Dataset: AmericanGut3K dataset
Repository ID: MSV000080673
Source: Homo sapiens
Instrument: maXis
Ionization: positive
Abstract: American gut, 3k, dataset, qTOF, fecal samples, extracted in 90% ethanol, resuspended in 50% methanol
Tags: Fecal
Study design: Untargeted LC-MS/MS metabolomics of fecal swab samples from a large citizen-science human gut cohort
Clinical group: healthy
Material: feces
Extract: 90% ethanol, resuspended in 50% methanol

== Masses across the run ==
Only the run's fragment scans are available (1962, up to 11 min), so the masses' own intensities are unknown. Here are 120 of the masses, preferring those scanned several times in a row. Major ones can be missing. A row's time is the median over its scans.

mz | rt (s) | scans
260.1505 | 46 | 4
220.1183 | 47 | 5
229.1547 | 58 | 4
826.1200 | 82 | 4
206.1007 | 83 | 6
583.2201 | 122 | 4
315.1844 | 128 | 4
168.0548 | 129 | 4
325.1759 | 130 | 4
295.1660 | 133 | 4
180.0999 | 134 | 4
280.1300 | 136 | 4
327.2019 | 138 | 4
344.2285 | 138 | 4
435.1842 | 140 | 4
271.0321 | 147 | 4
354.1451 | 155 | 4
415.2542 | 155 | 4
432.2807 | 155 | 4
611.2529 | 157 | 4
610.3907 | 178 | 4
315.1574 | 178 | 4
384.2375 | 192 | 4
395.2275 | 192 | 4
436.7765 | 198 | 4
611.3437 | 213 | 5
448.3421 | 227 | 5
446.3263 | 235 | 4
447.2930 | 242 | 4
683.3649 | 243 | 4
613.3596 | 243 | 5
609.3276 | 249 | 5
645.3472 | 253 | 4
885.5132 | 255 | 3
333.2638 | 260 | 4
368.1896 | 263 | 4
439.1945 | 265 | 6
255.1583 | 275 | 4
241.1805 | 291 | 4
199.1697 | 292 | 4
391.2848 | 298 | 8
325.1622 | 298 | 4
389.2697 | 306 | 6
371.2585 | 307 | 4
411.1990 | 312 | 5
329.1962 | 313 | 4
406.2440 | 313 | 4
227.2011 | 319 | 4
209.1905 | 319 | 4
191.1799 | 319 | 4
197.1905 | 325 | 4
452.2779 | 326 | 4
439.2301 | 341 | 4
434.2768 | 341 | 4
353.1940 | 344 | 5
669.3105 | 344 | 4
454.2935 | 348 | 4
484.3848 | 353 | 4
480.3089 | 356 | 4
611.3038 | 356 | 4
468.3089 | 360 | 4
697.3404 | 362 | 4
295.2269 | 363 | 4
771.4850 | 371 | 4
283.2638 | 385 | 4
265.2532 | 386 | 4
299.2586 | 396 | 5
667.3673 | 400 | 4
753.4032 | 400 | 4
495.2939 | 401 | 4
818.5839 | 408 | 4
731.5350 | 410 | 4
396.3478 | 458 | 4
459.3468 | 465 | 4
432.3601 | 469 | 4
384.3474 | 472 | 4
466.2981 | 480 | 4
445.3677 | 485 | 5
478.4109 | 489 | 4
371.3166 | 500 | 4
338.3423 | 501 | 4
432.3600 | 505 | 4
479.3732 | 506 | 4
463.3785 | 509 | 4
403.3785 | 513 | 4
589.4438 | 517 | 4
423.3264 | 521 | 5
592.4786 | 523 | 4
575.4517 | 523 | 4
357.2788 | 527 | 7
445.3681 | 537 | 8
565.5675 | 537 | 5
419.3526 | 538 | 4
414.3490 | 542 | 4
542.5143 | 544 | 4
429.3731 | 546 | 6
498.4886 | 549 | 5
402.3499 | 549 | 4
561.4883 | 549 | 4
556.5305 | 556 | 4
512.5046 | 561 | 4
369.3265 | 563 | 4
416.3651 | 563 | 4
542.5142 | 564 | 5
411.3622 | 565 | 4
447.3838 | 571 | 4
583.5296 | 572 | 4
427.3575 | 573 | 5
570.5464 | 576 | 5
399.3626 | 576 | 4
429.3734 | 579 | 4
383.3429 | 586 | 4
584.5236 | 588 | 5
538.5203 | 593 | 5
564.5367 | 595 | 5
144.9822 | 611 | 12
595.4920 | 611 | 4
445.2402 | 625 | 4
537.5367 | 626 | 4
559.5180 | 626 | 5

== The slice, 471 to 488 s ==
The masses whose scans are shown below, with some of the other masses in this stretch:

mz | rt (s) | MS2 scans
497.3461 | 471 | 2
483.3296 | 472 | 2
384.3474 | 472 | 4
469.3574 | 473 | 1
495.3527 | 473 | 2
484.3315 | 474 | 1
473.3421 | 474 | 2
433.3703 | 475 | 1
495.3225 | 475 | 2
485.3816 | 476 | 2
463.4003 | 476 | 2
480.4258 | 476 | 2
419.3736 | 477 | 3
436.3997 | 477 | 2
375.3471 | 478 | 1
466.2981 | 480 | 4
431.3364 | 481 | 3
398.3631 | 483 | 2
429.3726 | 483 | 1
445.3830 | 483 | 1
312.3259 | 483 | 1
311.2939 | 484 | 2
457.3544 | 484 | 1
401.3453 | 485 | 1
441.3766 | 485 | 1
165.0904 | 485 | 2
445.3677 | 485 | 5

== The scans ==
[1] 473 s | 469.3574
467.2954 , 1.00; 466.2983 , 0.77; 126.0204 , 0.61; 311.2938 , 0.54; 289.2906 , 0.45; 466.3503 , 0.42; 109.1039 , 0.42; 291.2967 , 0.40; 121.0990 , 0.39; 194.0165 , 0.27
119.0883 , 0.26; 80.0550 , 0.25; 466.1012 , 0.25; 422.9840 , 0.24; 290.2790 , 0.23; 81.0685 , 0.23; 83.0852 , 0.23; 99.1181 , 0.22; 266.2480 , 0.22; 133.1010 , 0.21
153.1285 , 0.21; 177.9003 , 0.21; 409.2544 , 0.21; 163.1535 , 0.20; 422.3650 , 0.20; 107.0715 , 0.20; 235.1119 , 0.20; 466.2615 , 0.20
Low-mass fragments fit 133.1010 C10H13+, 83.0852 C6H11+. No formula scored well. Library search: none.

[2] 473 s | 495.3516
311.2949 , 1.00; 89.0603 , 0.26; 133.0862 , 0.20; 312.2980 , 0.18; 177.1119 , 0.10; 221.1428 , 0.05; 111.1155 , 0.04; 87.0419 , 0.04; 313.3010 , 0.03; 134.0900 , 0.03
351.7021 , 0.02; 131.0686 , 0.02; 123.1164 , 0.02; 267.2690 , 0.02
Low-mass fragments fit 133.0862 C6H13O3+, 89.0603 C4H9O2+. Ranked ion formulas (unconfirmed): C25H51O9+, score 0.11. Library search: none.

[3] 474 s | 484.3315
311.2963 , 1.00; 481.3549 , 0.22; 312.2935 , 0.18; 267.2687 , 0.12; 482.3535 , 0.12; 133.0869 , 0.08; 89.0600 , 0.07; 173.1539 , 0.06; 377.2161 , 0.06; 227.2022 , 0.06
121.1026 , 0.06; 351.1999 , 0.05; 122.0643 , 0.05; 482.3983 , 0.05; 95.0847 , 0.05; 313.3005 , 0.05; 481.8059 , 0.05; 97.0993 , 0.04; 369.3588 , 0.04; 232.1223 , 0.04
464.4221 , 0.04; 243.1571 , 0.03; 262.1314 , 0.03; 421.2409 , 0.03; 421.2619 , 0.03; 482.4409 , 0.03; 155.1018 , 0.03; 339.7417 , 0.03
Low-mass fragments fit 173.1539 C10H21O2+, 89.0600 C4H9O2+. No formula scored well. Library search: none.

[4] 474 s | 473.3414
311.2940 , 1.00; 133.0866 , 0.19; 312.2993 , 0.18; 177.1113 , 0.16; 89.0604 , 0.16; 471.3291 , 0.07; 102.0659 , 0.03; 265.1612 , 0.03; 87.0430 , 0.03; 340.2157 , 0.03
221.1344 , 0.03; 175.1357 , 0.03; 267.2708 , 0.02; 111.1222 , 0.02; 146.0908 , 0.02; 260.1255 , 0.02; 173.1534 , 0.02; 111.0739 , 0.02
Low-mass fragments fit 133.0866 C6H13O3+, 89.0604 C4H9O2+. No formula scored well. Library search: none.

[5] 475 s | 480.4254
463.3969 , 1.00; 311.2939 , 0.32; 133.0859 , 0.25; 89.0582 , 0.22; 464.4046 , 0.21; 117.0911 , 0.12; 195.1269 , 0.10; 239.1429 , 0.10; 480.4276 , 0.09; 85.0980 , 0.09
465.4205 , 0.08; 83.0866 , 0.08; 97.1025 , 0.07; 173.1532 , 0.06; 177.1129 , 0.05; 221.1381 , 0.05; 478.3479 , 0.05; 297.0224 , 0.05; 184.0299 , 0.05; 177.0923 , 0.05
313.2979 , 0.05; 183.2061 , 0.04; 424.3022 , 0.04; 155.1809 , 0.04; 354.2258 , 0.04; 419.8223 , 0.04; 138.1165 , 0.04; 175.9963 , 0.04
Best ion formula, uncertain: C26H58NO6+.

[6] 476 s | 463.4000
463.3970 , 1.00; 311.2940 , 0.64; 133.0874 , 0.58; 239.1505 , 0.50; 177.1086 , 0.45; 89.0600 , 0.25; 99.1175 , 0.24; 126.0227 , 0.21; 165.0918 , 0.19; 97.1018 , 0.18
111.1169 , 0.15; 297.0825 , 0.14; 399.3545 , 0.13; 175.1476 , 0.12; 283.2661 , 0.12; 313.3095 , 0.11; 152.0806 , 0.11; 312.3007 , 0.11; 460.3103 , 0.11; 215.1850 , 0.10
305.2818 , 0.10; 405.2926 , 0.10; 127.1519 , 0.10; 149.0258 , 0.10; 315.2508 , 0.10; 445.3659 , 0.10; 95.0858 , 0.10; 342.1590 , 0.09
Ion C26H55O6+, likely [M+H]+ of C26H54O6; structure open.

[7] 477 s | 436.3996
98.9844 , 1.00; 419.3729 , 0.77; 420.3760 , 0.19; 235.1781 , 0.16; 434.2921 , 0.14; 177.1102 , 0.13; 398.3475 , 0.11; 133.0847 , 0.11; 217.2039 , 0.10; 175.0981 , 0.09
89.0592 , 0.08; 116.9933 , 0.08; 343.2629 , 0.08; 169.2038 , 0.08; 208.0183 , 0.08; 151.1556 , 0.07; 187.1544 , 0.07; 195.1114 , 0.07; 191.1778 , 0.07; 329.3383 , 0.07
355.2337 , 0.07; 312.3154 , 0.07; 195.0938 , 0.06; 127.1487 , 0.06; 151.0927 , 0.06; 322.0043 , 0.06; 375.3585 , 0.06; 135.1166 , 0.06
Best ion formula, uncertain: C24H54NO5+. Much of the strong signal is not assigned to this ion.

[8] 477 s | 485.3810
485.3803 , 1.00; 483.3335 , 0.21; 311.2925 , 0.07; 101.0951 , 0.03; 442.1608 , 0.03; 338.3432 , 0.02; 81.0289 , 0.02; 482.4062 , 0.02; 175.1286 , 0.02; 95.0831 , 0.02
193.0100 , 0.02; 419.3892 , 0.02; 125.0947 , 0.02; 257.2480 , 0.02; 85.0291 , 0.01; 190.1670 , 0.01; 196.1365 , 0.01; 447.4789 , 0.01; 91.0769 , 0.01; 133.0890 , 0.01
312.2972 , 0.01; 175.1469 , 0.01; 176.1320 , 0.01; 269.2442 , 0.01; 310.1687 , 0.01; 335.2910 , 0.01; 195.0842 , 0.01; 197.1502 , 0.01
Elutes with scan 6, and the two masses fit one molecule, C26H54O6, as [M+H]+ there and [M+Na]+ here. So this ion is probably C26H54NaO6+.

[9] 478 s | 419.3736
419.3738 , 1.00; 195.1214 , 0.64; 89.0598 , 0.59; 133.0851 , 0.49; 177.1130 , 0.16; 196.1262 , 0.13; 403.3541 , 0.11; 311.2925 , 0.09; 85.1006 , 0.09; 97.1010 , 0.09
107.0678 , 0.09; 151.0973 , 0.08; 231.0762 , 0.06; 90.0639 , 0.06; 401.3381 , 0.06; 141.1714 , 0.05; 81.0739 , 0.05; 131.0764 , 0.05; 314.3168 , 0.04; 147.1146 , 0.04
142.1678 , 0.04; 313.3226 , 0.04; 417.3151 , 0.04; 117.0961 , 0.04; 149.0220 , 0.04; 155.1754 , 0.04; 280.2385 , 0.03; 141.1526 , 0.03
Ion C24H51O5+, likely [M+H]+ of C24H50O5; structure open. A better scan would help confirm this. (p = 0.85).
Assigned peaks: 85.1006: C6H13+; 97.1010: C7H13+; 151.0973: C6H15O4+; 419.3738: C24H51O5+ (precursor)
Structure candidates for C24H50O5 [M+H]+, most likely first: 0.31 2-[2-[2-(2-hexadecoxyethoxy)ethoxy]ethoxy]ethanol, CCCCCCCCCCCCCCCCOCCOCCOCCOCCO; 0.03 1-[2-[2-[2-(2-hexoxyethoxy)ethoxy]ethoxy]ethoxy]decane, CCCCCCCCCCOCCOCCOCCOCCOCCCCCC; 0.03 1-[2-[2-[2-(2-octoxyethoxy)ethoxy]ethoxy]ethoxy]octane, CCCCCCCCOCCOCCOCCOCCOCCCCCCCC; 0.63 none of these

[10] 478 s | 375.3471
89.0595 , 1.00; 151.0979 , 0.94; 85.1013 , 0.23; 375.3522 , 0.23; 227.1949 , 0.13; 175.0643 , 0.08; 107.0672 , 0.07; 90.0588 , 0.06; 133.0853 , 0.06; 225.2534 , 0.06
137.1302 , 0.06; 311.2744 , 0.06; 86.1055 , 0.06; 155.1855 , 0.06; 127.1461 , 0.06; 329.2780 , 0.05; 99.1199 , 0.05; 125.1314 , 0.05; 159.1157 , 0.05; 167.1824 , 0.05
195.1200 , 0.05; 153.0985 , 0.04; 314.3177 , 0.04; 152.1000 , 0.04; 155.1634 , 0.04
Tentatively 2-[2-(2-hexadecoxyethoxy)ethoxy]ethanol, CCCCCCCCCCCCCCCCOCCOCCOCCO or a related isomer (C22H46O4, [M+H]+). (p = 0.66). Class: Organooxygen compounds. A better scan would help confirm this.
Assigned peaks: 85.1013: C6H13+

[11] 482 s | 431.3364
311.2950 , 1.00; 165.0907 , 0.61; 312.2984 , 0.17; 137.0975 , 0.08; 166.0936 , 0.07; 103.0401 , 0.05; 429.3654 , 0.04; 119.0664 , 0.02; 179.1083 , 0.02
The ion is C24H47O6+. A better scan would help confirm this. (p = 0.94).
Assigned peaks: 165.0907: C10H13O2+; 311.2950: C20H39O2+ (C4H8O4 lost)

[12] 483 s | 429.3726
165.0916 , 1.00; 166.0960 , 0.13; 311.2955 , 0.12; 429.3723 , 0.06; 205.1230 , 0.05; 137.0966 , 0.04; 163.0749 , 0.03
Ion C29H49O2+, likely [M+H]+ of C29H48O2; structure open. (p = 0.84). Class: Prenol lipids.
Assigned peaks: 137.0966: C9H13O+; 165.0916: C10H13O2+; 205.1230: C13H17O2+; 311.2955: C20H39O2+ (C9H10 lost); 429.3723: C29H49O2+ (precursor)
Structure candidates for C29H48O2 [M+H]+, most likely first: 0.19 Cc1c(C)c2c(c(C)c1O)CCC(C)(C=CCC(C)CCCC(C)CCCC(C)C)O2; 0.05 Cc1c(C)c2c(c(C)c1O)CCC(C)(CCCC(C)CCCC(C)CCC1CC1C)O2; 0.04 C=C(C)C(CCC(C)CCCC(C)C)CCC1(C)CCc2c(C)c(O)c(C)c(C)c2O1; 0.03 CCCCCCCCCCCCCC=CCC1(C)CCc2c(C)c(O)c(C)c(C)c2O1; 0.69 none of these

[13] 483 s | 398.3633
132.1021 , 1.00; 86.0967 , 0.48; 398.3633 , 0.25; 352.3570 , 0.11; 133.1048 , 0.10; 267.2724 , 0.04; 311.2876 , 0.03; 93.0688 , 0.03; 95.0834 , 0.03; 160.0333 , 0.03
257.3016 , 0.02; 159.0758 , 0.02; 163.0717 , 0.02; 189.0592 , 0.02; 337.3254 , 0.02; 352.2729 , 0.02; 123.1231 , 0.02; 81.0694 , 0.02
Tentatively 4-methyl-2-(octadecanoylamino)pentanoic acid, CCCCCCCCCCCCCCCCCC(=O)NC(CC(C)C)C(=O)O or a related isomer (C24H47NO3, [M+H]+). A better scan would help confirm this. (p = 0.51).
Assigned peaks: 86.0967: C5H12N+; 132.1021: C6H14NO2+; 352.3570: C23H46NO+ (CH2O2 lost); 398.3633: C24H48NO3+ (precursor)
Structure candidates for C24H47NO3 [M+H]+, most likely first: 0.18 4-methyl-2-(octadecanoylamino)pentanoic acid, CCCCCCCCCCCCCCCCCC(=O)NC(CC(C)C)C(=O)O; 0.82 none of these

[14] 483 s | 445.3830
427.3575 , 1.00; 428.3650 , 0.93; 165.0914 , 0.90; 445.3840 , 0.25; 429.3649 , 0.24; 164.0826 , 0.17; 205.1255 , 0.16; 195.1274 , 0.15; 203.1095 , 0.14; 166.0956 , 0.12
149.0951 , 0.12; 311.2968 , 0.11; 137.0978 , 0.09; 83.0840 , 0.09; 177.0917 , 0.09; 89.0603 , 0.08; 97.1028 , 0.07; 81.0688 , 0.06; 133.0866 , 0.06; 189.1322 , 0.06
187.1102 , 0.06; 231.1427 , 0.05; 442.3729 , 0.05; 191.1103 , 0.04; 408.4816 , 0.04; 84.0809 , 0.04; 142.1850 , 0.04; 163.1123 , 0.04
Low-mass fragments fit 165.0914 C10H13O2+, 133.0866 C6H13O3+, 89.0603 C4H9O2+. No formula scored well. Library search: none.

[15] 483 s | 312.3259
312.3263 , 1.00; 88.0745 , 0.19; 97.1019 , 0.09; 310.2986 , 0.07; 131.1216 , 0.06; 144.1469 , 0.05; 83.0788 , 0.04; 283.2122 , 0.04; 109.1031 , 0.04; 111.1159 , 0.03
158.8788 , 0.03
Best ion formula, uncertain: C20H42NO+. A better scan would help confirm this.

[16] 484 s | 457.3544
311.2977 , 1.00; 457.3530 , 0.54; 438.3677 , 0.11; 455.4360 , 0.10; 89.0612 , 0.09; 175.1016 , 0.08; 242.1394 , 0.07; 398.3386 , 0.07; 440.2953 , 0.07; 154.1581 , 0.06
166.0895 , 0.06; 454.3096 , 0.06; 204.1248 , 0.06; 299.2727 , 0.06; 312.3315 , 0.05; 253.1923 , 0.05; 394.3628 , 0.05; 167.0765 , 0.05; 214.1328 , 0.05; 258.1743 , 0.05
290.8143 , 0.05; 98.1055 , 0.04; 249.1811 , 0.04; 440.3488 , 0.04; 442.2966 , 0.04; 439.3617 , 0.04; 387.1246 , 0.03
Best ion formula, uncertain: C26H49O6+. A better scan would help confirm this. Much of the strong signal is not assigned to this ion.

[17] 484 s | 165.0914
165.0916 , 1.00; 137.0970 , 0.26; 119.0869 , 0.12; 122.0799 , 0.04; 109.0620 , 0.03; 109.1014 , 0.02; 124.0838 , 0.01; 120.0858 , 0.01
Ion C10H13O2+, likely [M+H]+ of C10H12O2; structure open. A better scan would help confirm this. (p = 0.89).
Assigned peaks: 109.1014: C8H13+ (C2O2 lost); 137.0970: C9H13O+ (CO lost); 165.0916: C10H13O2+ (precursor)
Structure candidates for C10H12O2 [M+H]+, most likely first: 0.16 Thymoquinone, CC1=CC(=O)C(C(C)C)=CC1=O; 0.04 (2,3,5-trimethylphenyl) formate, Cc1cc(C)c(C)c(OC=O)c1; 0.03 3,6-diethylcyclohexa-3,5-diene-1,2-dione, CCC1=CC=C(CC)C(=O)C1=O; 0.77 none of these

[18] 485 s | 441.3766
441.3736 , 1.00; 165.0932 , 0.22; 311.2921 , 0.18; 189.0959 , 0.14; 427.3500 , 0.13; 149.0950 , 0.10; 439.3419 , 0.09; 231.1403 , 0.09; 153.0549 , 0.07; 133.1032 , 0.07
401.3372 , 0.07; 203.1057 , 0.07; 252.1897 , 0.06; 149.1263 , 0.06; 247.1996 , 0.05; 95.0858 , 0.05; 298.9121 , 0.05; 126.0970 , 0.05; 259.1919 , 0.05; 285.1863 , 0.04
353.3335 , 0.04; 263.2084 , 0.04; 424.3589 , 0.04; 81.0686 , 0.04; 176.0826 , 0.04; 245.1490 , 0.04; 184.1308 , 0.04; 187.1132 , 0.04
Low-mass fragments fit 153.0549 C8H9O3+, 95.0858 C7H11+. No formula scored well. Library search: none.

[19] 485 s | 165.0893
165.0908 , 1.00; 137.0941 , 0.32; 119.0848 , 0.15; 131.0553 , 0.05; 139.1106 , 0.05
Ion C10H13O2+, likely [M+H]+ of C10H12O2; structure open.

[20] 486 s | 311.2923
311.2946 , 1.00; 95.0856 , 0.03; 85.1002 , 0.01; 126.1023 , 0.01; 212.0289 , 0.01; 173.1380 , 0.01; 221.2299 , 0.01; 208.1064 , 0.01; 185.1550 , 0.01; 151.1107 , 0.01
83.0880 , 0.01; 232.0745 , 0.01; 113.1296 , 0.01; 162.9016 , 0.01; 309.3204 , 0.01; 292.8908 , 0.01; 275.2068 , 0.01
Low-mass fragments fit 126.1023 C6H12N3+, 95.0856 C7H11+. No formula scored well. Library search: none.

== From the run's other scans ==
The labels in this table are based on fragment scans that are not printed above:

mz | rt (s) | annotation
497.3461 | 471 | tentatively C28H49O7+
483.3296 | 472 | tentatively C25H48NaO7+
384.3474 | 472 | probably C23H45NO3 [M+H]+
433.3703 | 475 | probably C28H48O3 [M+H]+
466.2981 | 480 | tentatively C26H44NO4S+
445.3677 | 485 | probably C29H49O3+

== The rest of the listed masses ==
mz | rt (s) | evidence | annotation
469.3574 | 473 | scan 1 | unassigned
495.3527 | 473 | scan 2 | unassigned
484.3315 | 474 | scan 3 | unassigned
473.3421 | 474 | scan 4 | unassigned
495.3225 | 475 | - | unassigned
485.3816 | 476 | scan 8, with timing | probably [M+Na]+ of the molecule that gives 463.4003 (C26H54O6)
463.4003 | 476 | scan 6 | probably C26H54O6 [M+H]+
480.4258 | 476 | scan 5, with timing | probably [M+NH4]+ of the molecule that gives 463.4003 (C26H54O6)
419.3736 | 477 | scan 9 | probably C24H50O5 [M+H]+
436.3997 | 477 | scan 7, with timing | probably [M+NH4]+ of the molecule that gives 419.3736 (C24H50O5)
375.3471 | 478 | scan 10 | tentatively 2-[2-(2-hexadecoxyethoxy)ethoxy]ethanol or an isomer, C22H46O4 [M+H]+, usually a lab contaminant
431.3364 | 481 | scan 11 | probably C24H47O6+
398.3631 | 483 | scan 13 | tentatively 4-methyl-2-(octadecanoylamino)pentanoic acid or an isomer, C24H47NO3 [M+H]+
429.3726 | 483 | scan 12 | probably C29H48O2 [M+H]+
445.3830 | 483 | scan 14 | unassigned
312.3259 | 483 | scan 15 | tentatively C20H42NO+
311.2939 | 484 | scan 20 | unassigned
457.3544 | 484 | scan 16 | tentatively C26H49O6+ (the spectrum may be mixed)
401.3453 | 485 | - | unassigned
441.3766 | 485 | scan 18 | unassigned
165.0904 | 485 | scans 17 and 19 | probably C10H12O2 [M+H]+

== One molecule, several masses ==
- At 476 s, 3 masses probably come from one molecule, C26H54O6: 463.4003 [M+H]+, 485.3816 [M+Na]+ and 480.4258 [M+NH4]+.
- At 477 s, 2 masses probably come from one molecule, C24H50O5: 419.3736 [M+H]+ and 436.3997 [M+NH4]+.